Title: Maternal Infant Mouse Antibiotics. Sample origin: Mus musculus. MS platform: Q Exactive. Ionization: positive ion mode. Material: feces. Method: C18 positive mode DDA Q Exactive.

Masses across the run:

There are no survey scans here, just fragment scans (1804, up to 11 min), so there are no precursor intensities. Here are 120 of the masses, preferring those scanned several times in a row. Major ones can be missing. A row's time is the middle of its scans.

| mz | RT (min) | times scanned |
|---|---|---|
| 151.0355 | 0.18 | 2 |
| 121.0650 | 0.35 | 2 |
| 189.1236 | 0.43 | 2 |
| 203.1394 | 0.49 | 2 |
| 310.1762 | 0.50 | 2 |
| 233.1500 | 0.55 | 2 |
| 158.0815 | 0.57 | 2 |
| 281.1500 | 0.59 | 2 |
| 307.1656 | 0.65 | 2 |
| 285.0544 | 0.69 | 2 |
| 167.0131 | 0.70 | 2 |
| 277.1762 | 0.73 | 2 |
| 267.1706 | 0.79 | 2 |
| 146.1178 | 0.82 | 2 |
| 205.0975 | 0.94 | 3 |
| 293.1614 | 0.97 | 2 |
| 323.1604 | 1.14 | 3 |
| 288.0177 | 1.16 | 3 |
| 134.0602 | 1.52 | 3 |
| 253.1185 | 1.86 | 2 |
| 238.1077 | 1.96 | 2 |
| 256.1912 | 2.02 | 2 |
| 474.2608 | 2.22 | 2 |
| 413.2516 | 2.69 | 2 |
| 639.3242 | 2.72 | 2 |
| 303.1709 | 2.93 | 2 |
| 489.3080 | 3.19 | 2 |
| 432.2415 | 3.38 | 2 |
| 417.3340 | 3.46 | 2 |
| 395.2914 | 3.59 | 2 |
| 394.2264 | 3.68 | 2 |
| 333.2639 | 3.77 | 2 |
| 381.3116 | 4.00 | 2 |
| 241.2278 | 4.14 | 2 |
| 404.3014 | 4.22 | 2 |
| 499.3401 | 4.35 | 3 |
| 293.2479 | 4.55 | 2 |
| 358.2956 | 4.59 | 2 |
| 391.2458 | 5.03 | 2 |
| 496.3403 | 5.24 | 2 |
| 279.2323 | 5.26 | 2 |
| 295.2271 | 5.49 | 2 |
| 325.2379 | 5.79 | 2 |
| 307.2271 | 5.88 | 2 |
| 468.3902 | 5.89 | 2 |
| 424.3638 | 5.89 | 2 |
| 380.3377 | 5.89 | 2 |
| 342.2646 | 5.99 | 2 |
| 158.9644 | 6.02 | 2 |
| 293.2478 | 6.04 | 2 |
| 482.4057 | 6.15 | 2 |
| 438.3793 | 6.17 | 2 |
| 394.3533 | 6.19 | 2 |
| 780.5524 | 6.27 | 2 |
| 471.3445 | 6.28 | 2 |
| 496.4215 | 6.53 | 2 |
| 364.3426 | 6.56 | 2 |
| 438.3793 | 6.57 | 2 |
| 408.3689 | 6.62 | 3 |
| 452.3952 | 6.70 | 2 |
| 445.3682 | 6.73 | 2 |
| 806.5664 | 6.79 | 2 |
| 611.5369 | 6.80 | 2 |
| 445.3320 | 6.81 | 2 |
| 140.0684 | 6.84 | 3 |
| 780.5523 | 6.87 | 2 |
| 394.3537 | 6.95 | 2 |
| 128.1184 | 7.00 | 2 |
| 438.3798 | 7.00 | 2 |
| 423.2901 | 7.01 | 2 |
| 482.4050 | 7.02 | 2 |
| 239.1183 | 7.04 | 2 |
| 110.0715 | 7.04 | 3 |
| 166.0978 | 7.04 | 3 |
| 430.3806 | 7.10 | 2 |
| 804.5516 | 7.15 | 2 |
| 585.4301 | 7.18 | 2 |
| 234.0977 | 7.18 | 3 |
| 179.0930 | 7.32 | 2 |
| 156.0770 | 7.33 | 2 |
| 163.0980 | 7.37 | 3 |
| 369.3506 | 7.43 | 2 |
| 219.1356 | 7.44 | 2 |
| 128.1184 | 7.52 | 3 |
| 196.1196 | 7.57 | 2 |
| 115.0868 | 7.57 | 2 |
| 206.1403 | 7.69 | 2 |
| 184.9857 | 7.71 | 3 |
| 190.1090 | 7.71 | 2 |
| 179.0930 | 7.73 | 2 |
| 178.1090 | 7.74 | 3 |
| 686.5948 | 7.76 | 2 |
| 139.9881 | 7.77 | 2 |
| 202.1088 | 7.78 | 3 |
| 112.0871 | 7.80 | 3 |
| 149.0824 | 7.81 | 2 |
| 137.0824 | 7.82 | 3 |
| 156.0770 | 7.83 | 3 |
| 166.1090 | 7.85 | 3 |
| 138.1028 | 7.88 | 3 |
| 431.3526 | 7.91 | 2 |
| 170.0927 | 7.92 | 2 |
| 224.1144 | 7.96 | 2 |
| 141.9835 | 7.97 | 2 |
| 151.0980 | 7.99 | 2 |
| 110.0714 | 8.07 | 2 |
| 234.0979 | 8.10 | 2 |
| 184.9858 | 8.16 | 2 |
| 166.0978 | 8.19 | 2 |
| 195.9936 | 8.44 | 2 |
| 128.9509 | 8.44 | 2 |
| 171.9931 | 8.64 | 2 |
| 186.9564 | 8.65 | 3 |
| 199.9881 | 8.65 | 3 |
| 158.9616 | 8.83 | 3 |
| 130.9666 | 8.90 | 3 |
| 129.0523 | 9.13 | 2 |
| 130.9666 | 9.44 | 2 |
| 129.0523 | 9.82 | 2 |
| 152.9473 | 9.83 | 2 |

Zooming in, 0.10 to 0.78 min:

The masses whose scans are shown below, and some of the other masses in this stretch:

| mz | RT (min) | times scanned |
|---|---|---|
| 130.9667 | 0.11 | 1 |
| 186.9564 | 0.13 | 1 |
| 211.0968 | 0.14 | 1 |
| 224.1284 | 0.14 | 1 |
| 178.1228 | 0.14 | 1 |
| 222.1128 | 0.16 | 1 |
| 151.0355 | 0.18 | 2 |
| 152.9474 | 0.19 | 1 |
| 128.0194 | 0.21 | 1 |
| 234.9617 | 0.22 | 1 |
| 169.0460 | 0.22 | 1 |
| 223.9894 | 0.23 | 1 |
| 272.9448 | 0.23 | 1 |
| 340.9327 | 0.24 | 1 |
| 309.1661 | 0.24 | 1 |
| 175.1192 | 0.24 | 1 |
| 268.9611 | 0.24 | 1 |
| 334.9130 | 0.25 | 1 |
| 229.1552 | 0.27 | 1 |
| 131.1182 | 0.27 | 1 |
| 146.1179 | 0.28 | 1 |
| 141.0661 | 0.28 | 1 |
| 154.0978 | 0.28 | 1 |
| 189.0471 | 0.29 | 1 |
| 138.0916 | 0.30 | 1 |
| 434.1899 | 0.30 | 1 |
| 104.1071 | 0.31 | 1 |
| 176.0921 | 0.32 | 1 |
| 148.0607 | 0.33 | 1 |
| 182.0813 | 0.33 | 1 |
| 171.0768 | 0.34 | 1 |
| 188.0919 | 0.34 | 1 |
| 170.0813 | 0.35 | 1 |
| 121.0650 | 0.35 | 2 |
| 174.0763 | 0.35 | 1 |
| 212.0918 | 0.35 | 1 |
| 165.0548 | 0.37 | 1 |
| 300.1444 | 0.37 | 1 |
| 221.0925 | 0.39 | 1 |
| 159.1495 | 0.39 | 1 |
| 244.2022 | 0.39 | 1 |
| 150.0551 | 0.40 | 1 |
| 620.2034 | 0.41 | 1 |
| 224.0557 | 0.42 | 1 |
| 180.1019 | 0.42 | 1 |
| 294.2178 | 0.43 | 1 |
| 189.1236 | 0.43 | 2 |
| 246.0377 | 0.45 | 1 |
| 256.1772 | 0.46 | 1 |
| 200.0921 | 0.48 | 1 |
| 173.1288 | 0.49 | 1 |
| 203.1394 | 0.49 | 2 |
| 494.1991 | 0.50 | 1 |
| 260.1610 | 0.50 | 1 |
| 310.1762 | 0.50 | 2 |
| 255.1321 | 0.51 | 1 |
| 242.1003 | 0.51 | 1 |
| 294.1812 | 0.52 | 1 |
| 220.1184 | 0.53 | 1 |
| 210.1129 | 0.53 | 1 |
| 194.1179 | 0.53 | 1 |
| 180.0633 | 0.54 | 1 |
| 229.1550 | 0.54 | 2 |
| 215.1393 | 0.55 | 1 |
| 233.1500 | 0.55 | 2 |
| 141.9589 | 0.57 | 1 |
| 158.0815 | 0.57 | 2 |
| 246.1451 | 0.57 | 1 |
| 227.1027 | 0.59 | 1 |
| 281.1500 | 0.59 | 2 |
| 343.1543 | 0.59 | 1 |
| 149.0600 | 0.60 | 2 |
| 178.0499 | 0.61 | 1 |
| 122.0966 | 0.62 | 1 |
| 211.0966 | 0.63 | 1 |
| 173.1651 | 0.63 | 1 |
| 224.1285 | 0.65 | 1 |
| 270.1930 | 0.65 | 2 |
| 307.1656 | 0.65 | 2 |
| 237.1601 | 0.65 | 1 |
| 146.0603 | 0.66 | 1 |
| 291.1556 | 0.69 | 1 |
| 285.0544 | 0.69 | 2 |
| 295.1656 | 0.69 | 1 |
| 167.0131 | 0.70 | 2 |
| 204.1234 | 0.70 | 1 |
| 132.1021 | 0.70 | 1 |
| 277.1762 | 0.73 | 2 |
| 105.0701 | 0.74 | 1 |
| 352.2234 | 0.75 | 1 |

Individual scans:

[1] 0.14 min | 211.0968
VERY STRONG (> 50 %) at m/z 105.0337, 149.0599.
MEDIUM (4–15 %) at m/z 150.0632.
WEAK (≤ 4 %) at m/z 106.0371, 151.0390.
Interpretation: C11H15O4+; most likely C11H14O4 as [M+H]+. No structure assigned. Estimated probability 1.00. Likely class: Benzene and substituted derivatives.
Candidates for C11H14O4 [M+H]+, with the chance of each: 2-(2-Hydroxyethoxy)ethyl benzoate, O=C(OCCOCCO)c1ccccc1, p=57% | not listed, p=43%
Peaks: m/z 105.0337 C7H5O+ loss of C4H10O3 | m/z 149.0599 C9H9O2+ loss of C2H6O2

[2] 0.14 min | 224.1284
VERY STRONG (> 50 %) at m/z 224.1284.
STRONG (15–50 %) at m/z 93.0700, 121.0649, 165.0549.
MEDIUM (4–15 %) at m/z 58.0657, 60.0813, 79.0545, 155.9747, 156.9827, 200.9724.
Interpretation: Composition C12H18NO3+; not identified further. Estimated probability 1.00.
Peaks: m/z 58.0657 C3H8N+ loss of C9H10O3 | m/z 60.0813 C3H10N+ loss of C9H8O3 | m/z 79.0545 C6H7+ loss of C6H11NO3 | m/z 93.0700 C7H9+ loss of C5H9NO3 | m/z 121.0649 C8H9O+ loss of C4H9NO2 | m/z 165.0549 C9H9O3+ loss of C3H9N | m/z 224.1284 C12H18NO3+ (precursor)

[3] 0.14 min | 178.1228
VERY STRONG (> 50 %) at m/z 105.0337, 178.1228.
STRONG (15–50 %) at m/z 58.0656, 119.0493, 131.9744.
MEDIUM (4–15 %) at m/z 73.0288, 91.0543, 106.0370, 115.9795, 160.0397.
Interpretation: Composition C11H16NO+; not identified further. Estimated probability 1.00.
Peaks: m/z 58.0656 C3H8N+ loss of C8H8O | m/z 91.0543 C7H7+ loss of C4H9NO | m/z 105.0337 C7H5O+ loss of C4H11N | m/z 119.0493 C8H7O+ loss of C3H9N | m/z 178.1228 C11H16NO+ (precursor)

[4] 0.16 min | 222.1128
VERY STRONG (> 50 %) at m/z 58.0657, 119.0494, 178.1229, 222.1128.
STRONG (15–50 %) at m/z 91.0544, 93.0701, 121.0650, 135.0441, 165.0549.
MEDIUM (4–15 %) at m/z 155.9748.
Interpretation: Composition C12H16NO3+; not identified further. Estimated probability 1.00.
Peaks: m/z 58.0657 C3H8N+ loss of C9H8O3 | m/z 91.0544 C7H7+ loss of C5H9NO3 | m/z 93.0701 C7H9+ loss of C5H7NO3 | m/z 119.0494 C8H7O+ loss of C4H9NO2 | m/z 121.0650 C8H9O+ loss of C4H7NO2 | m/z 135.0441 C8H7O2+ loss of C4H9NO | m/z 165.0549 C9H9O3+ loss of C3H7N | m/z 178.1229 C11H16NO+ loss of CO2 | m/z 222.1128 C12H16NO3+ (precursor)

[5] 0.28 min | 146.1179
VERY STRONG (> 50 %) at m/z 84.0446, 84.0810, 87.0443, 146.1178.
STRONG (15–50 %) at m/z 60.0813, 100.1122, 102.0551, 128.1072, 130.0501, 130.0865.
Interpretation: Level 3: related to the [M+H]+ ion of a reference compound, CC(O)CNC(C)C(=O)O, with +CH2 -O (-1.9793 Da). (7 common, 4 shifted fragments) That gives C7H15NO2 ([M+H]+). The scaffold is a hypothesis.
Peaks: m/z 84.0446 C4H6NO+ | m/z 84.0810 C5H10N+ loss of C2H6O2 | m/z 100.1122 C6H14N+ loss of CH2O2 | m/z 102.0551 C4H8NO2+ loss of C3H8 | m/z 128.1072 C7H14NO+ loss of H2O | m/z 130.0865 C6H12NO2+ loss of CH4 | m/z 146.1178 C7H16NO2+ (precursor)

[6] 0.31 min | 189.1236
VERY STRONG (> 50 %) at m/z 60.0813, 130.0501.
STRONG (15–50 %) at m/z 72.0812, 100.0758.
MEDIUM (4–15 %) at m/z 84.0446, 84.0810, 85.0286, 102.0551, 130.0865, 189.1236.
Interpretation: Composition C8H17N2O3+; not identified further. Estimated probability 1.00. Likely class: Carboxylic acids and derivatives.
Peaks: m/z 60.0813 C3H10N+ loss of C5H7NO3 | m/z 72.0812 C4H10N+ loss of C4H7NO3 | m/z 84.0446 C4H6NO+ loss of C4H11NO2 | m/z 84.0810 C5H10N+ loss of C3H7NO3 | m/z 85.0286 C4H5O2+ loss of C4H12N2O | m/z 100.0758 C5H10NO+ loss of C3H7NO2 | m/z 102.0551 C4H8NO2+ loss of C4H9NO | m/z 130.0501 C5H8NO3+ loss of C3H9N | m/z 130.0865 C6H12NO2+ loss of C2H5NO | m/z 189.1236 C8H17N2O3+ (precursor)

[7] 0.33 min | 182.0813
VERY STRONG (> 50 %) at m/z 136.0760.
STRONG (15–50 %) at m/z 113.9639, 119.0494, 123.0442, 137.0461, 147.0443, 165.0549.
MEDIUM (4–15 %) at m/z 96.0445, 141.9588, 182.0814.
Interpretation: Best structure, with high confidence: Tyrosine, NC(Cc1ccc(O)cc1)C(=O)O (C9H11NO3, [M+H]+). Estimated probability 0.93. Likely class: Carboxylic acids and derivatives.
Candidates for C9H11NO3 [M+H]+, with the chance of each: Tyrosine, NC(Cc1ccc(O)cc1)C(=O)O, p=93% | not listed, p=7%
Peaks: m/z 96.0445 C5H6NO+ loss of C4H6O2 | m/z 119.0494 C8H7O+ loss of CH5NO2 | m/z 123.0442 C7H7O2+ loss of C2H5NO | m/z 136.0760 C8H10NO+ tyrosine immonium | m/z 147.0443 C9H7O2+ loss of H2O + NH3 | m/z 165.0549 C9H9O3+ loss of NH3 | m/z 182.0814 C9H12NO3+ (precursor)

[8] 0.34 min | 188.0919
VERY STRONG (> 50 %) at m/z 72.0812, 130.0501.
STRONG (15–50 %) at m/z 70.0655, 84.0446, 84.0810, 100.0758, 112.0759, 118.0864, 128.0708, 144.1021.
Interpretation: C8H14NO4+; most likely C8H13NO4 as [M+H]+. No structure assigned. Estimated probability 0.96.
Candidates for C8H13NO4 [M+H]+, with the chance of each: 2-(prop-1-en-2-ylamino)pentanedioic acid, C=C(C)NC(CCC(=O)O)C(=O)O, p=19% | not listed, p=81%
Peaks: m/z 70.0655 C4H8N+ loss of C4H6O4 | m/z 72.0812 C4H10N+ loss of C4H4O4 | m/z 84.0446 C4H6NO+ loss of C4H8O3 | m/z 84.0810 C5H10N+ loss of C3H4O4 | m/z 100.0758 C5H10NO+ loss of C3H4O3 | m/z 112.0759 C6H10NO+ loss of C2H4O3 | m/z 118.0864 C5H12NO2+ loss of C3H2O2 | m/z 128.0708 C6H10NO2+ loss of C2H4O2 | m/z 130.0501 C5H8NO3+ loss of C3H6O | m/z 144.1021 C7H14NO2+ loss of CO2

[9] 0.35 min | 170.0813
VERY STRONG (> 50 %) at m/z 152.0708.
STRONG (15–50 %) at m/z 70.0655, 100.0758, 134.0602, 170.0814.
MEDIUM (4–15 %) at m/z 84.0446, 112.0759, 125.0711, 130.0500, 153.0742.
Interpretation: Elutes with scan 8, and the two masses fit one molecule, C8H13NO4, as [M+H]+ there and [M+H-H2O]+ here. So this ion is probably C8H12NO3+.
Peaks: m/z 70.0655 C4H8N+ loss of C4H4O3 | m/z 84.0446 C4H6NO+ loss of C4H6O2 | m/z 100.0758 C5H10NO+ loss of C3H2O2 | m/z 112.0759 C6H10NO+ loss of C2H2O2 | m/z 130.0500 C5H8NO3+ loss of C3H4 | m/z 134.0602 C8H8NO+ loss of 2 H2O | m/z 152.0708 C8H10NO2+ loss of H2O | m/z 170.0814 C8H12NO3+ (precursor)

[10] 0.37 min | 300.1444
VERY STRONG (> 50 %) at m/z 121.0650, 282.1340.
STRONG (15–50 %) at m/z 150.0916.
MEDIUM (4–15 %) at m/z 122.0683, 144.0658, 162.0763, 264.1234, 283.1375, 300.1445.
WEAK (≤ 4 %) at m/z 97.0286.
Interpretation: C14H22NO6+; most likely C14H21NO6 as [M+H]+. No structure assigned. Estimated probability 0.99.
Candidates for C14H21NO6 [M+H]+, with the chance of each: OCC1OC(O)(CNCCc2ccc(O)cc2)C(O)C1O (in silico), p=7% | O=C(CNCCc1ccc(O)cc1)C(O)C(O)C(O)CO (in silico), p=7% | not listed, p=86%
Peaks: m/z 121.0650 C8H9O+ loss of C6H13NO5 | m/z 144.0658 C6H10NO3+ loss of C8H12O3 | m/z 150.0916 C9H12NO+ loss of C5H10O5 | m/z 162.0763 C6H12NO4+ loss of C8H10O2 | m/z 264.1234 C14H18NO4+ loss of 2 H2O | m/z 282.1340 C14H20NO5+ loss of H2O | m/z 300.1445 C14H22NO6+ (precursor)

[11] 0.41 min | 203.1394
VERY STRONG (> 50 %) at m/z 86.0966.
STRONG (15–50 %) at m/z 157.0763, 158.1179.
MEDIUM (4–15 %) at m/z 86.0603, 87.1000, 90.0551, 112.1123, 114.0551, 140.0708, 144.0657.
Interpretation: Composition C9H19N2O3+; not identified further. Estimated probability 1.00. Likely class: Carboxylic acids and derivatives.
Peaks: m/z 86.0603 C4H8NO+ loss of C5H11NO2 | m/z 86.0966 C5H12N+ loss of C4H7NO3 | m/z 90.0551 C3H8NO2+ loss of C6H11NO | m/z 112.1123 C7H14N+ loss of C2H5NO3 | m/z 114.0551 C5H8NO2+ loss of C4H11NO | m/z 140.0708 C7H10NO2+ | m/z 144.0657 C6H10NO3+ loss of C3H9N | m/z 158.1179 C8H16NO2+ loss of CH3NO

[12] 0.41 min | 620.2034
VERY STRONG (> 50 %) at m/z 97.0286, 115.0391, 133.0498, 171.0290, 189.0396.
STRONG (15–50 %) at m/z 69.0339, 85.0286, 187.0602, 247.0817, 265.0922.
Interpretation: C22H38NO19+; most likely C22H34O19 as [M+NH4]+. No structure assigned. Estimated probability 0.84. Likely class: Organooxygen compounds.
Candidates for C22H34O19 [M+NH4]+, with the chance of each: Ribocitrin, O=C(O)CCC(CC(=O)O)(OC1OC(CO)C(OC2OC(CO)C(O)C2OC2OC(CO)C(O)C2O)C1O)C(=O)O, p=43% | O=C(O)CCC(CC(=O)O)(OC1OC(CO)C(OC2OC(CO)C(O)C2O)C1OC1OC(CO)C(O)C1O)C(=O)O, p=11% | not listed, p=46%
Peaks: m/z 69.0339 C4H5O+ | m/z 85.0286 C4H5O2+ | m/z 97.0286 C5H5O2+ | m/z 115.0391 C5H7O3+ | m/z 133.0498 C5H9O4+ | m/z 171.0290 C7H7O5+ | m/z 187.0602 C8H11O5+ | m/z 189.0396 C7H9O6+ | m/z 247.0817 C10H15O7+ | m/z 265.0922 C10H17O8+

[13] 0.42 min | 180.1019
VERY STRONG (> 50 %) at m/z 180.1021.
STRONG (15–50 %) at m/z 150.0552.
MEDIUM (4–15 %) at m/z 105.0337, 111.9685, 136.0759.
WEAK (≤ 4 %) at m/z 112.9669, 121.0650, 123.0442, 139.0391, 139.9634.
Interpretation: Composition C10H14NO2+; not identified further. Estimated probability 1.00.
Peaks: m/z 105.0337 C7H5O+ loss of C3H9NO | m/z 121.0650 C8H9O+ loss of C2H5NO | m/z 123.0442 C7H7O2+ loss of C3H7N | m/z 136.0759 C8H10NO+ loss of C2H4O | m/z 150.0552 C8H8NO2+ loss of C2H6 | m/z 180.1021 C10H14NO2+ (precursor)

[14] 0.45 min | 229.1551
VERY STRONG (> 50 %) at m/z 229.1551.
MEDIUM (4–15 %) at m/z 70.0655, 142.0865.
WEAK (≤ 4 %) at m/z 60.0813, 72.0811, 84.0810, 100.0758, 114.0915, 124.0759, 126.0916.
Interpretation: Composition C11H21N2O3+; not identified further. Estimated probability 0.99. Likely class: Carboxylic acids and derivatives.
Peaks: m/z 60.0813 C3H10N+ loss of C8H11NO3 | m/z 70.0655 C4H8N+ loss of C7H13NO3 | m/z 72.0811 C4H10N+ loss of C7H11NO3 | m/z 84.0810 C5H10N+ loss of C6H11NO3 | m/z 100.0758 C5H10NO+ loss of C6H11NO2 | m/z 114.0915 C6H12NO+ loss of C5H9NO2 | m/z 124.0759 C7H10NO+ loss of C4H11NO2 | m/z 126.0916 C7H12NO+ loss of C4H9NO2 | m/z 142.0865 C7H12NO2+ loss of C4H9NO | m/z 229.1551 C11H21N2O3+ (precursor)

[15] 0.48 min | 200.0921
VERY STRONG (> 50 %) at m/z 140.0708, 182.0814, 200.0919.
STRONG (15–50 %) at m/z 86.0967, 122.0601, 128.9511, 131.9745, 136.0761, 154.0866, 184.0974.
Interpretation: C9H14NO4+; most likely C9H13NO4 as [M+H]+. No structure assigned. Estimated probability 0.83.
Peaks: m/z 86.0967 C5H12N+ loss of C4H2O4 | m/z 122.0601 C7H8NO+ loss of C2H6O3 | m/z 136.0761 C8H10NO+ loss of CH2O2 + H2O | m/z 140.0708 C7H10NO2+ loss of C2H4O2 | m/z 154.0866 C8H12NO2+ loss of CH2O2 | m/z 182.0814 C9H12NO3+ loss of H2O | m/z 200.0919 C9H14NO4+ (precursor)

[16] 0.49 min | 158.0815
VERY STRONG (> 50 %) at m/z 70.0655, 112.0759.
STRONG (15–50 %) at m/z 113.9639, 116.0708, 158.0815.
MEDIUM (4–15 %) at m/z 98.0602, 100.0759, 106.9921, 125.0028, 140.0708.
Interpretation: [M+H]+ of C7H11NO3, probably N-acetylproline, CC(=O)N1CCCC1C(=O)O. Estimated probability 0.72.
Candidates for C7H11NO3 [M+H]+, with the chance of each: N-acetylproline, CC(=O)N1CCCC1C(=O)O, p=72% | not listed, p=28%
Peaks: m/z 70.0655 C4H8N+ pyrrolinium (proline/pyrrolidine immonium) | m/z 98.0602 C5H8NO+ loss of C2H4O2 | m/z 100.0759 C5H10NO+ loss of C2H2O2 | m/z 112.0759 C6H10NO+ loss of CH2O2 | m/z 116.0708 C5H10NO2+ loss of C2H2O | m/z 140.0708 C7H10NO2+ loss of H2O | m/z 158.0815 C7H12NO3+ (precursor)

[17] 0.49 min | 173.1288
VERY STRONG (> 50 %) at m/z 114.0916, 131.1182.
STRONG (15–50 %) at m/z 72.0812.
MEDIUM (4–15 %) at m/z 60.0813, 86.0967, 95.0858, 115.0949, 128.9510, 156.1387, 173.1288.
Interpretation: [M+H]+ of C8H16N2O2. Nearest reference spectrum N-(4-acetamidobutyl)acetamide, CC(=O)NCCCCNC(C)=O; the fit is partial, so an isomer is as likely. Compound class: Organic acids and derivatives > Carboxylic acids and derivatives.
Peaks: m/z 72.0812 C4H10N+ loss of C4H7NO2 | m/z 86.0967 C5H12N+ loss of C3H5NO2 | m/z 114.0916 C6H12NO+ loss of C2H5NO | m/z 131.1182 C6H15N2O+ loss of C2H2O | m/z 173.1288 C8H17N2O2+ (precursor)

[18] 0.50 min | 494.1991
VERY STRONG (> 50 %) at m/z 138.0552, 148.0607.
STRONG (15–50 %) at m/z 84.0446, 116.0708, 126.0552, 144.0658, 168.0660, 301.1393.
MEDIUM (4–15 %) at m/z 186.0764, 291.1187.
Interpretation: Tentatively CC(=O)NC1C(O)OC(CO)C(O)C1OC(C)C(=O)NC(C)C(=O)NC(CCC(=O)O)C(=O)O or a related isomer (C19H31N3O12, [M+H]+). Estimated probability 0.58.
Peaks: m/z 84.0446 C4H6NO+ | m/z 116.0708 C5H10NO2+ | m/z 126.0552 C6H8NO2+ | m/z 138.0552 C7H8NO2+ | m/z 144.0658 C6H10NO3+ | m/z 148.0607 C5H10NO4+ | m/z 168.0660 C8H10NO3+ | m/z 186.0764 C8H12NO4+ | m/z 291.1187 C11H19N2O7+ | m/z 301.1393 C13H21N2O6+ loss of C6H11NO6

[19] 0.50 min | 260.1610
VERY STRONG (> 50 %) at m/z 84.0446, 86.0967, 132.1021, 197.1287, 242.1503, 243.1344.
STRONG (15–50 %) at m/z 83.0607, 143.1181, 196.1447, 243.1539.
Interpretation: C11H22N3O4+; most likely C11H21N3O4 as [M+H]+. No structure assigned. Estimated probability 0.97. Likely class: Carboxylic acids and derivatives.
Candidates for C11H21N3O4 [M+H]+, with the chance of each: Gln-Ile, CCC(C)C(NC(=O)C(N)CCC(N)=O)C(=O)O, p=10% | Gln-Leu, CC(C)CC(NC(=O)C(N)CCC(N)=O)C(=O)O, p=6% | not listed, p=84%
Peaks: m/z 83.0607 C4H7N2+ loss of C7H15NO4 | m/z 84.0446 C4H6NO+ loss of C7H16N2O3 | m/z 86.0967 C5H12N+ loss of C6H10N2O4 | m/z 132.1021 C6H14NO2+ loss of C5H8N2O2 | m/z 143.1181 C7H15N2O+ loss of C4H7NO3 | m/z 196.1447 C10H18N3O+ loss of CH2O2 + H2O | m/z 197.1287 C10H17N2O2+ loss of CH5NO2 | m/z 242.1503 C11H20N3O3+ loss of H2O | m/z 243.1344 C11H19N2O4+ loss of NH3

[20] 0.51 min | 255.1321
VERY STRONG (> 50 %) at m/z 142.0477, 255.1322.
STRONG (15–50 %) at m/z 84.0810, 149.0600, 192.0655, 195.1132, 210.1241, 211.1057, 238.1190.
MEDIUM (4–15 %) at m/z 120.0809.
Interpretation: Tentative composition C10H20N2NaO4+. This spectrum alone may not be enough to confirm it. Estimated probability 0.64.
Peaks: m/z 84.0810 C5H10N+ loss of C5H10NNaO4 | m/z 120.0809 C8H10N+ | m/z 142.0477 C4H9NNaO3+ loss of C6H11NO | m/z 149.0600 C9H9O2+ | m/z 195.1132 C10H15N2O2+ | m/z 211.1057 C8H16N2NaO3+ loss of C2H4O | m/z 255.1322 C10H20N2NaO4+ (precursor)

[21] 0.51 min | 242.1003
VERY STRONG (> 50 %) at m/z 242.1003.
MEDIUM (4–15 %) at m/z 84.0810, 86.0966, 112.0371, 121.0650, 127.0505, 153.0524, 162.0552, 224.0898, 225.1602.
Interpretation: Composition C9H17NNaO5+; not identified further. Estimated probability 1.00.
Peaks: m/z 84.0810 C5H10N+ loss of C4H7NaO5 | m/z 86.0966 C5H12N+ loss of C4H5NaO5 | m/z 112.0371 C3H7NNaO2+ loss of C6H10O3 | m/z 121.0650 C8H9O+ | m/z 153.0524 C6H10NaO3+ loss of C3H7NO2 | m/z 224.0898 C9H15NNaO4+ loss of H2O | m/z 242.1003 C9H17NNaO5+ (precursor)

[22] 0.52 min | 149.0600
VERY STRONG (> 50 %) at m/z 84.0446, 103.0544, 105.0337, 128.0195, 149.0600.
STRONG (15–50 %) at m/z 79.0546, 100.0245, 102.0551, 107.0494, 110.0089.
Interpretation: C9H9O2+; most likely C9H8O2 as [M+H]+. No structure assigned. Estimated probability 0.78.
Candidates, with the chance of each: O=C(O)CC(O)c1ccccc1 as [M+H-H2O]+, p=16% | 3-Isochromanone, O=C1Cc2ccccc2CO1 as [M+H]+, p=3% | not listed, p=81%
Peaks: m/z 79.0546 C6H7+ loss of C3H2O2 | m/z 103.0544 C8H7+ loss of CH2O2 | m/z 105.0337 C7H5O+ loss of C2H4O | m/z 107.0494 C7H7O+ loss of C2H2O | m/z 149.0600 C9H9O2+ (precursor)

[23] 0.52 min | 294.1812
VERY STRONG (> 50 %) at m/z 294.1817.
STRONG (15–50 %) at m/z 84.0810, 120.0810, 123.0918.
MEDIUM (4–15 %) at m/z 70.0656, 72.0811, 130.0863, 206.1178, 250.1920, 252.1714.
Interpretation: Tentative composition C15H24N3O3+. This scan alone may not settle the call. Estimated probability 0.73.
Candidates for C15H23N3O3 [M+H]+, with the chance of each: Lysylphenylalanine, NCCCCC(N)C(=O)NC(Cc1ccccc1)C(=O)O, p=8% | phenylalanyllysine, NCCCCC(NC(=O)C(N)Cc1ccccc1)C(=O)O, p=8% | not listed, p=84%
Peaks: m/z 70.0656 C4H8N+ | m/z 72.0811 C4H10N+ | m/z 84.0810 C5H10N+ | m/z 120.0810 C8H10N+ loss of C7H14N2O3 | m/z 123.0918 C7H11N2+ loss of C8H13NO3 | m/z 130.0863 C6H12NO2+ loss of C9H12N2O | m/z 206.1178 C12H16NO2+ loss of C3H8N2O | m/z 250.1920 C14H24N3O+ loss of CO2 | m/z 252.1714 C13H22N3O2+ loss of C2H2O | m/z 294.1817 C15H24N3O3+ (precursor)

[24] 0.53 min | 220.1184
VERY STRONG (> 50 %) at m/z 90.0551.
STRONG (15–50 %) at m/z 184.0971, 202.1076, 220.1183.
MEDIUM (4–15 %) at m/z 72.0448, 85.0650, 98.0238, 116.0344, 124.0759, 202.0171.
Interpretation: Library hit: pantothenic acid; C9H17NO5; [M+H]+; CC(C)(CO)C(O)C(=O)NCCC(=O)O. Stereochemistry is not determined. (Organooxygen compounds).
Peaks: m/z 72.0448 C3H6NO+ loss of C6H12O4 | m/z 85.0650 C5H9O+ loss of C4H9NO4 | m/z 90.0551 C3H8NO2+ loss of C6H10O3 | m/z 98.0238 C4H4NO2+ | m/z 116.0344 C4H6NO3+ (*C(=O)NCCC(=O)O) | m/z 124.0759 C7H10NO+ | m/z 184.0971 C9H14NO3+ loss of 2 H2O | m/z 202.1076 C9H16NO4+ loss of H2O | m/z 220.1183 C9H18NO5+ (precursor)

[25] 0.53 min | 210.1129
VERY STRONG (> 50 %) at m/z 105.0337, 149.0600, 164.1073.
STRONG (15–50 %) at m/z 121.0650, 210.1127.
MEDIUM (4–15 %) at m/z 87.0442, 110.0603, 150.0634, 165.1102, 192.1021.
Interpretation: C11H16NO3+; most likely C11H15NO3 as [M+H]+. No structure assigned. Estimated probability 0.87.
Candidates for C11H15NO3 [M+H]+, with the chance of each: 2-(2-hydroxyethylamino)-2-phenylpropanoic acid, CC(NCCO)(C(=O)O)c1ccccc1, p=28% | 2-(2-hydroxyethylamino)-3-phenylpropanoic acid, O=C(O)C(Cc1ccccc1)NCCO, p=10% | not listed, p=62%
Peaks: m/z 87.0442 C4H7O2+ loss of C7H9NO | m/z 105.0337 C7H5O+ loss of C4H11NO2 | m/z 110.0603 C6H8NO+ loss of C5H8O2 | m/z 121.0650 C8H9O+ loss of C3H7NO2 | m/z 149.0600 C9H9O2+ loss of C2H7NO | m/z 164.1073 C10H14NO+ loss of CH2O2 | m/z 192.1021 C11H14NO2+ loss of H2O | m/z 210.1127 C11H16NO3+ (precursor)

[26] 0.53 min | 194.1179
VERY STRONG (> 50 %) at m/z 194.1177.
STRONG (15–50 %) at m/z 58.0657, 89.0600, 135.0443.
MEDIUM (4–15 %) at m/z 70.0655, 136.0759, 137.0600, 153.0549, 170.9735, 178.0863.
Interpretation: Tentative composition C11H16NO2+. Estimated probability 0.66.
Candidates for C11H16NO2 [M]+, with the chance of each: (3-carboxyphenyl)methyl-trimethylazanium, C[N+](C)(C)Cc1cccc(C(=O)O)c1, p=35% | (4-carboxyphenyl)methyl-trimethylazanium, C[N+](C)(C)Cc1ccc(C(=O)O)cc1, p=5% | not listed, p=60%
Peaks: m/z 58.0657 C3H8N+ loss of C8H8O2 | m/z 70.0655 C4H8N+ loss of C7H8O2 | m/z 135.0443 C8H7O2+ loss of C3H9N | m/z 136.0759 C8H10NO+ loss of C3H6O | m/z 137.0600 C8H9O2+ loss of C3H7N | m/z 178.0863 C10H12NO2+ loss of CH4 | m/z 194.1177 C11H16NO2+ (precursor)

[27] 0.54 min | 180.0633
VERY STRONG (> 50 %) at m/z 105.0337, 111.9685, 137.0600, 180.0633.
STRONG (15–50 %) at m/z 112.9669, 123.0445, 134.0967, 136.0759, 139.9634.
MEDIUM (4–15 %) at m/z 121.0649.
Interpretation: Appears at about the same time as scan 16, and the two masses fit one molecule, C7H11NO3, as [M+H]+ there and [M+Na]+ here. That would make the ion C7H11NNaO3+.

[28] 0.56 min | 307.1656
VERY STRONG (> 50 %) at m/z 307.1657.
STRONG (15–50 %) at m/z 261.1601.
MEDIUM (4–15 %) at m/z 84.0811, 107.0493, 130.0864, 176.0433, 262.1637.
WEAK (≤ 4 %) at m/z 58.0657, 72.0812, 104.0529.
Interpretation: C16H23N2O4+; most likely C16H22N2O4 as [M+H]+. No structure assigned. Estimated probability 0.79.
Peaks: m/z 58.0657 C3H8N+ | m/z 72.0812 C4H10N+ | m/z 84.0811 C5H10N+ | m/z 107.0493 C7H7O+ | m/z 130.0864 C6H12NO2+ loss of C10H11NO2 | m/z 261.1601 C15H21N2O2+ loss of CH2O2 | m/z 307.1657 C16H23N2O4+ (precursor)

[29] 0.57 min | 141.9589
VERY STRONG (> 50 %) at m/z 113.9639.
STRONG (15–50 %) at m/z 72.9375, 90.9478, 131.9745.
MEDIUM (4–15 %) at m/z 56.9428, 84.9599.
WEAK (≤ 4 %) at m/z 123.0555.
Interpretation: Reads as inorganic or metal-containing ion. Estimated probability 0.80.

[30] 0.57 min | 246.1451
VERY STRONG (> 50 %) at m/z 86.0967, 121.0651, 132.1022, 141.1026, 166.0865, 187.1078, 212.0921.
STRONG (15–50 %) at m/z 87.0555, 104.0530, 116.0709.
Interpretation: C10H20N3O4+; most likely C10H19N3O4 as [M+H]+. No structure assigned. Estimated probability 0.90. Likely class: Carboxylic acids and derivatives. This scan alone may not settle the call.
Candidates for C10H19N3O4 [M+H]+, with the chance of each: Asparaginyl-Isoleucine, CCC(C)C(NC(=O)C(N)CC(N)=O)C(=O)O, p=6% | Asn-Leu, CC(C)CC(NC(=O)C(N)CC(N)=O)C(=O)O, p=4% | not listed, p=90%
Peaks: m/z 86.0967 C5H12N+ loss of C5H8N2O4 | m/z 87.0555 C3H7N2O+ loss of C7H13NO3 | m/z 116.0709 C5H10NO2+ loss of C5H10N2O2 | m/z 121.0651 C8H9O+ | m/z 132.1022 C6H14NO2+ loss of C4H6N2O2 | m/z 141.1026 C7H13N2O+ loss of C3H7NO3 | m/z 166.0865 C9H12NO2+ | m/z 187.1078 C8H15N2O3+ loss of C2H5NO

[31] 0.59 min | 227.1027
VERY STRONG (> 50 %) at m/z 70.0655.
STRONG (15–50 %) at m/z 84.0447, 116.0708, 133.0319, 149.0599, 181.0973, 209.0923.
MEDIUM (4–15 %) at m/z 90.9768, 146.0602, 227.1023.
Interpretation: Tentative: PyroGlu-Pro (C10H14N2O4, [M+H]+), O=C1CCC(C(=O)N2CCCC2C(=O)O)N1, or a close isomer.
Peaks: m/z 70.0655 C4H8N+ loss of C6H7NO4 | m/z 84.0447 C4H6NO+ loss of C6H9NO3 | m/z 116.0708 C5H10NO2+ loss of C5H5NO2 | m/z 181.0973 C9H13N2O2+ loss of CH2O2 | m/z 209.0923 C10H13N2O3+ loss of H2O | m/z 227.1023 C10H15N2O4+ (precursor)

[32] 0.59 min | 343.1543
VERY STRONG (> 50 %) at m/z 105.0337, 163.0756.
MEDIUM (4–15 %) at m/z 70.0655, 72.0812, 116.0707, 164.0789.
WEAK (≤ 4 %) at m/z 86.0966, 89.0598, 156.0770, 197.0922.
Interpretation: Likely Di(propylene glycol) dibenzoate, CC(COCC(C)OC(=O)c1ccccc1)OC(=O)c1ccccc1 or a close isomer (C20H22O5, [M+H]+). This scan alone may not settle the call. Estimated probability 0.84.
Candidates for C20H22O5 [M+H]+, with the chance of each: Di(propylene glycol) dibenzoate, CC(COCC(C)OC(=O)c1ccccc1)OC(=O)c1ccccc1, p=43% | 2-(2-benzoyloxypropoxy)propyl benzoate, CC(COC(=O)c1ccccc1)OCC(C)OC(=O)c1ccccc1, p=14% | 3-(3-benzoyloxypropoxy)propyl benzoate, O=C(OCCCOCCCOC(=O)c1ccccc1)c1ccccc1, p=7% | 2-(1-benzoyloxypropan-2-yloxy)propyl benzoate, CC(COC(=O)c1ccccc1)OC(C)COC(=O)c1ccccc1, p=4% | not listed, p=32%
Peaks: m/z 105.0337 C7H5O+ | m/z 163.0756 C10H11O2+ loss of C10H12O3

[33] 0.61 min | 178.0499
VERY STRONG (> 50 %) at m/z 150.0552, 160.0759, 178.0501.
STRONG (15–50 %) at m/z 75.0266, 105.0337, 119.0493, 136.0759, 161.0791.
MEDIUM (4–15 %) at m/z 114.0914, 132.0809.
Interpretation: C9H8NO3+; most likely C9H7NO3 as [M+H]+. No structure assigned.

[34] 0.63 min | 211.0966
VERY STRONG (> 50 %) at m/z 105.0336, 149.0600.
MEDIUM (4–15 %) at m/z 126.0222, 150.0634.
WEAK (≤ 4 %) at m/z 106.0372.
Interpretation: C11H15O4+; most likely C11H14O4 as [M+H]+. No structure assigned. Estimated probability 0.99. Likely class: Benzene and substituted derivatives.
Candidates for C11H14O4 [M+H]+, with the chance of each: 2-(2-Hydroxyethoxy)ethyl benzoate, O=C(OCCOCCO)c1ccccc1, p=57% | not listed, p=43%
Peaks: m/z 105.0336 C7H5O+ loss of C4H10O3 | m/z 149.0600 C9H9O2+ loss of C2H6O2

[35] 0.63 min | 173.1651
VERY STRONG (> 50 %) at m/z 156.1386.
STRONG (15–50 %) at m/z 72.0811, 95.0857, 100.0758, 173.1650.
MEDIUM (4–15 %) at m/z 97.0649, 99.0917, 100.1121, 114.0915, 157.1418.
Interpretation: Tentative composition C9H21N2O+. This spectrum alone may not be enough to confirm it. Estimated probability 0.77.
Peaks: m/z 72.0811 C4H10N+ loss of C5H11NO | m/z 95.0857 C7H11+ | m/z 99.0917 C5H11N2+ loss of C4H10O | m/z 100.0758 C5H10NO+ loss of C4H11N | m/z 100.1121 C6H14N+ loss of C3H7NO | m/z 114.0915 C6H12NO+ loss of C3H9N | m/z 156.1386 C9H18NO+ loss of NH3 | m/z 173.1650 C9H21N2O+ (precursor)

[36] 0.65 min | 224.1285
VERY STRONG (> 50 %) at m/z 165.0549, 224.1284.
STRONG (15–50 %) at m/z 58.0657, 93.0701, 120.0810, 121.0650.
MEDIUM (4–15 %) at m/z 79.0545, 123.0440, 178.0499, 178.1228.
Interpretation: Tentative composition C12H18NO3+. Estimated probability 0.52.
Peaks: m/z 58.0657 C3H8N+ loss of C9H10O3 | m/z 79.0545 C6H7+ loss of C6H11NO3 | m/z 93.0701 C7H9+ loss of C5H9NO3 | m/z 120.0810 C8H10N+ loss of C4H8O3 | m/z 121.0650 C8H9O+ loss of C4H9NO2 | m/z 123.0440 C7H7O2+ loss of C5H11NO | m/z 165.0549 C9H9O3+ loss of C3H9N | m/z 178.1228 C11H16NO+ loss of CH2O2 | m/z 224.1284 C12H18NO3+ (precursor)

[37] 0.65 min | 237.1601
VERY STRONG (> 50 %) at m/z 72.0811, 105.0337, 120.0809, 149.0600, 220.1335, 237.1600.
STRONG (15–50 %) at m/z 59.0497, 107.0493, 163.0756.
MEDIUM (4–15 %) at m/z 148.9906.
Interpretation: C13H21N2O2+; most likely C13H20N2O2 as [M+H]+. No structure assigned. Estimated probability 0.93.
Candidates for C13H20N2O2 [M+H]+, with the chance of each: N-(4-aminobutyl)-3-(4-hydroxyphenyl)propanimidic acid, NCCCCNC(=O)CCc1ccc(O)cc1, p=52% | N-(4-aminobutyl)-3-(2-hydroxyphenyl)propanamide, NCCCCNC(=O)CCc1ccccc1O, p=9% | not listed, p=39%
Peaks: m/z 59.0497 C3H7O+ loss of C10H14N2O | m/z 72.0811 C4H10N+ loss of C9H11NO2 | m/z 105.0337 C7H5O+ loss of C6H16N2O | m/z 107.0493 C7H7O+ loss of C6H14N2O | m/z 120.0809 C8H10N+ loss of C5H11NO2 | m/z 149.0600 C9H9O2+ loss of C4H12N2 | m/z 163.0756 C10H11O2+ loss of C3H10N2 | m/z 220.1335 C13H18NO2+ loss of NH3 | m/z 237.1600 C13H21N2O2+ (precursor)

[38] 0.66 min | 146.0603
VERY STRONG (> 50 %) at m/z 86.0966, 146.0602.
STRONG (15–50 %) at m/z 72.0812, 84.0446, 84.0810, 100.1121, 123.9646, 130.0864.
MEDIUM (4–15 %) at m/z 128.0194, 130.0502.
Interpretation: Composition C9H8NO+; not identified further. This scan alone may not settle the call. Much of the strong signal is not assigned to this ion.

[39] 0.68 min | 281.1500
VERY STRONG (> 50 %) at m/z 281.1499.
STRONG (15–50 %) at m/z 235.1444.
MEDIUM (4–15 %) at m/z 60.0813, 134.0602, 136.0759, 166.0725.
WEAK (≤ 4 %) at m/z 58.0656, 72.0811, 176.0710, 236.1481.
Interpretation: Tentative composition C14H21N2O4+. Estimated probability 0.90. Likely class: Carboxylic acids and derivatives.
Candidates for C14H20N2O4 [M+H]+, with the chance of each: CCC(C)C(N=Cc1c(CO)cnc(C)c1O)C(=O)O, p=16% | Val-Tyr, CC(C)C(N)C(=O)NC(Cc1ccc(O)cc1)C(=O)O, p=3% | not listed, p=81%
Peaks: m/z 58.0656 C3H8N+ | m/z 60.0813 C3H10N+ | m/z 72.0811 C4H10N+ | m/z 134.0602 C8H8NO+ loss of C6H13NO3 | m/z 136.0759 C8H10NO+ loss of C6H11NO3 | m/z 176.0710 C10H10NO2+ loss of C4H11NO2 | m/z 235.1444 C13H19N2O2+ loss of CH2O2 | m/z 281.1499 C14H21N2O4+ (precursor)

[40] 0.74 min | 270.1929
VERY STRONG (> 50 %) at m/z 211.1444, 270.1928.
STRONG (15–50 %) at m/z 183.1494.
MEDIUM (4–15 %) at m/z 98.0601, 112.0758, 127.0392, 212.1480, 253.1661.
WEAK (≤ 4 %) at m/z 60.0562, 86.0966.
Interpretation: Tentatively cyclo(L-Leu-Arg), CC(C)CC1NC(=O)C(CCCNC(=N)N)NC1=O or a related isomer (C12H23N5O2, [M+H]+). Estimated probability 0.51. Likely class: Carboxylic acids and derivatives.
Candidates for C12H23N5O2 [M+H]+, with the chance of each: cyclo(L-Leu-Arg), CC(C)CC1NC(=O)C(CCCNC(=N)N)NC1=O, p=36% | CCC(C)C1NC(=O)C(CCCNC(=N)N)NC1=O (in silico), p=8% | not listed, p=56%
Peaks: m/z 86.0966 C5H12N+ loss of C7H12N4O2 | m/z 98.0601 C5H8NO+ loss of C7H16N4O | m/z 112.0758 C6H10NO+ loss of C6H14N4O | m/z 183.1494 C10H19N2O+ loss of C2H5N3O | m/z 211.1444 C11H19N2O2+ loss of CH5N3 | m/z 253.1661 C12H21N4O2+ loss of NH3 | m/z 270.1928 C12H24N5O2+ (precursor)

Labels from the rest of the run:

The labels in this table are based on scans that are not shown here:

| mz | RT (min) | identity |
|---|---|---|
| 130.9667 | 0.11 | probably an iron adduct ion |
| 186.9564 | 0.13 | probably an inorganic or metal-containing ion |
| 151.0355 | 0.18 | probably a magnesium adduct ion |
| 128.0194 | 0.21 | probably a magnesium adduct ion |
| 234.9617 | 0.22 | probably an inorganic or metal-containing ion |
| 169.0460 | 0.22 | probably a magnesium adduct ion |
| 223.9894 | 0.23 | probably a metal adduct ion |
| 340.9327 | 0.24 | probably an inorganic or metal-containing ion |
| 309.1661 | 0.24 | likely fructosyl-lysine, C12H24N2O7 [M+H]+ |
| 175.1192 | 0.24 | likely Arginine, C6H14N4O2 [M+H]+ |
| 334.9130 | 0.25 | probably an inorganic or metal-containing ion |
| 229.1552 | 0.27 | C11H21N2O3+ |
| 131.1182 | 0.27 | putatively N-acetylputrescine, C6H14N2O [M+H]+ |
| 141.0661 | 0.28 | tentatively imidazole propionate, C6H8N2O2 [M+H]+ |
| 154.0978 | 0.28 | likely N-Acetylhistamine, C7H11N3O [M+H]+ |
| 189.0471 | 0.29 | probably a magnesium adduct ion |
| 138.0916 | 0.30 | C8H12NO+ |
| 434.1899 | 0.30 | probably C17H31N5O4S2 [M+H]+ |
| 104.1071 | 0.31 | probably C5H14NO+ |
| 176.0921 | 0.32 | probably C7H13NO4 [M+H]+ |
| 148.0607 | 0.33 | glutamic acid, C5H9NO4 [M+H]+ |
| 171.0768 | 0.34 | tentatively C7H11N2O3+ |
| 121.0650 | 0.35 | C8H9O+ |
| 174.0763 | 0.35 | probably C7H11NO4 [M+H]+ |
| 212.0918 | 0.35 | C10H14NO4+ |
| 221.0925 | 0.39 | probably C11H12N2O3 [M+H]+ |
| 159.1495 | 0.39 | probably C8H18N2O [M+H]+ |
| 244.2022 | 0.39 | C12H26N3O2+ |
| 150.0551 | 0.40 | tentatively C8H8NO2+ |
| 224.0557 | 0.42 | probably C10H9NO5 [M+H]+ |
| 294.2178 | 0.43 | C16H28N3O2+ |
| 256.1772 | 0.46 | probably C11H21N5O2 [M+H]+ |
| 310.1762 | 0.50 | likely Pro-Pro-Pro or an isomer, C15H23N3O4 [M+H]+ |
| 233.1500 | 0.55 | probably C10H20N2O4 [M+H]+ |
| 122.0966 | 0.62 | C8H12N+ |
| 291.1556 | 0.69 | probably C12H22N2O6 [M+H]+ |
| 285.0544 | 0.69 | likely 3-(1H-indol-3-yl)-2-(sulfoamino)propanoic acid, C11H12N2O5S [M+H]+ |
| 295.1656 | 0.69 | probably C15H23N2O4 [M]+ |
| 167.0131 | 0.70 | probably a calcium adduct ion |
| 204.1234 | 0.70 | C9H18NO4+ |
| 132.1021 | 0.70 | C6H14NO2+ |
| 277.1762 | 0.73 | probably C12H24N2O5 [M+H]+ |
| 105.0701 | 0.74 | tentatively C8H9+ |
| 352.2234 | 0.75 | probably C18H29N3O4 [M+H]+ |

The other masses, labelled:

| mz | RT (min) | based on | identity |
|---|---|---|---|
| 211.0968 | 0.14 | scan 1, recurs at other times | probably C11H14O4 [M+H]+ (perhaps background, or a peak's tail) |
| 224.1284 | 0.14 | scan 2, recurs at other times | C12H18NO3+ (perhaps background, or a peak's tail) |
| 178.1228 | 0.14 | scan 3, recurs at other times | C11H16NO+ (perhaps background, or a peak's tail) |
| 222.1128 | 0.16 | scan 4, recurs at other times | C12H16NO3+ (perhaps background, or a peak's tail) |
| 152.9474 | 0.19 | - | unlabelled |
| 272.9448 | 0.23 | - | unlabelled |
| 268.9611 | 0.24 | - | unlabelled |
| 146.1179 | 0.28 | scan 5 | probably C7H15NO2 [M+H]+ |
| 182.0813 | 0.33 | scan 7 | Tyrosine, C9H11NO3 [M+H]+ |
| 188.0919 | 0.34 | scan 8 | probably C8H13NO4 [M+H]+ |
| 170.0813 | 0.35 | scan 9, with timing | probably [M+H-H2O]+ of the molecule that gives 188.0919 (C8H13NO4) |
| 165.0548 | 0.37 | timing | probably [M+H-NH3]+ of the molecule that gives 182.0813 (Tyrosine) |
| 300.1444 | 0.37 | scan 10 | probably C14H21NO6 [M+H]+ |
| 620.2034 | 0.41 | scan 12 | probably C22H34O19 [M+NH4]+ |
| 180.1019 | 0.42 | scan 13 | C10H14NO2+ |
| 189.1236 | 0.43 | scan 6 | C8H17N2O3+ |
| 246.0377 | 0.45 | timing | probably [M+Na]+ of the molecule that gives 224.0557 (C10H9NO5) |
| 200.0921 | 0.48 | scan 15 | probably C9H13NO4 [M+H]+ |
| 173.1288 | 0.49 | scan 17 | tentatively N-(4-acetamidobutyl)acetamide or an isomer, C8H16N2O2 [M+H]+ |
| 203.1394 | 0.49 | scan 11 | C9H19N2O3+ |
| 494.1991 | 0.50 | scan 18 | tentatively CC(=O)NC1C(O)OC(CO)C(O)C1OC(C)C(=O)NC(C)C(=O)NC(CCC(=O)O)C(=O)O or an isomer, C19H31N3O12 [M+H]+ |
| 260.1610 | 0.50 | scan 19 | probably C11H21N3O4 [M+H]+ |
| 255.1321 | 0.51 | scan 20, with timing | probably [M+Na]+ of the molecule that gives 233.1500 (C10H20N2O4) |
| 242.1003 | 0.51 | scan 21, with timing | probably [M+Na]+ of the molecule that gives 220.1184 (putatively pantothenic acid) |
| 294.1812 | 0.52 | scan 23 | tentatively C15H24N3O3+ |
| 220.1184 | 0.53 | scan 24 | putatively pantothenic acid, C9H17NO5 [M+H]+ |
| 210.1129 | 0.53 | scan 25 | probably C11H15NO3 [M+H]+ |
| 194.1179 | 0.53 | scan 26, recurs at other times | tentatively C11H16NO2+ (perhaps background, or a peak's tail) |
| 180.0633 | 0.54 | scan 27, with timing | probably [M+Na]+ of the molecule that gives 158.0815 (likely N-acetylproline) |
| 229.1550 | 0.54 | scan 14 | C11H21N2O3+ |
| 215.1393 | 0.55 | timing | probably [M+H-H2O]+ of the molecule that gives 233.1500 (C10H20N2O4) |
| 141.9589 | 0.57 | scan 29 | probably an inorganic or metal-containing ion |
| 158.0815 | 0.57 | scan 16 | likely N-acetylproline, C7H11NO3 [M+H]+ |
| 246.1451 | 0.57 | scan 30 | probably C10H19N3O4 [M+H]+ |
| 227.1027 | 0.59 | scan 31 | tentatively PyroGlu-Pro or an isomer, C10H14N2O4 [M+H]+ |
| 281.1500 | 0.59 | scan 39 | tentatively C14H21N2O4+ |
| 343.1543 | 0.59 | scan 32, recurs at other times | likely Di(propylene glycol) dibenzoate or an isomer, C20H22O5 [M+H]+, usually a lab contaminant (perhaps background, or a peak's tail) |
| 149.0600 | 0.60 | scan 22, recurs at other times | probably C9H8O2 [M+H]+ (perhaps background, or a peak's tail) |
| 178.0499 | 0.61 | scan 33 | probably C9H7NO3 [M+H]+ |
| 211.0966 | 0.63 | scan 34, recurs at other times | probably C11H14O4 [M+H]+ (perhaps background, or a peak's tail) |
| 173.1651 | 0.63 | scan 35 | tentatively C9H21N2O+ |
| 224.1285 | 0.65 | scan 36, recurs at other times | tentatively C12H18NO3+ (perhaps background, or a peak's tail) |
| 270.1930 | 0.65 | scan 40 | tentatively cyclo(L-Leu-Arg) or an isomer, C12H23N5O2 [M+H]+ |
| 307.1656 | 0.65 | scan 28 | probably C16H22N2O4 [M+H]+ |
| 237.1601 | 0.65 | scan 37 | probably C13H20N2O2 [M+H]+ |
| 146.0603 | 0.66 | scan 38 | probably C9H8NO+ (the spectrum may be mixed) |

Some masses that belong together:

- At 0.33 min, 2 masses probably come from one molecule, Tyrosine (C9H11NO3): 182.0813 [M+H]+ and 165.0548 [M+H-NH3]+.
- At 0.34 min, 2 masses probably come from one molecule, C8H13NO4: 188.0919 [M+H]+ and 170.0813 [M+H-H2O]+.
- At 0.42 min, 2 masses probably come from one molecule, C10H9NO5: 224.0557 [M+H]+ and 246.0377 [M+Na]+.
- At 0.53 min, 2 masses probably come from one molecule, putatively pantothenic acid (C9H17NO5): 220.1184 [M+H]+ and 242.1003 [M+Na]+.
- At 0.55 min, 3 masses probably come from one molecule, C10H20N2O4: 233.1500 [M+H]+, 255.1321 [M+Na]+ and 215.1393 [M+H-H2O]+.
- At 0.57 min, 2 masses probably come from one molecule, likely N-acetylproline (C7H11NO3): 158.0815 [M+H]+ and 180.0633 [M+Na]+.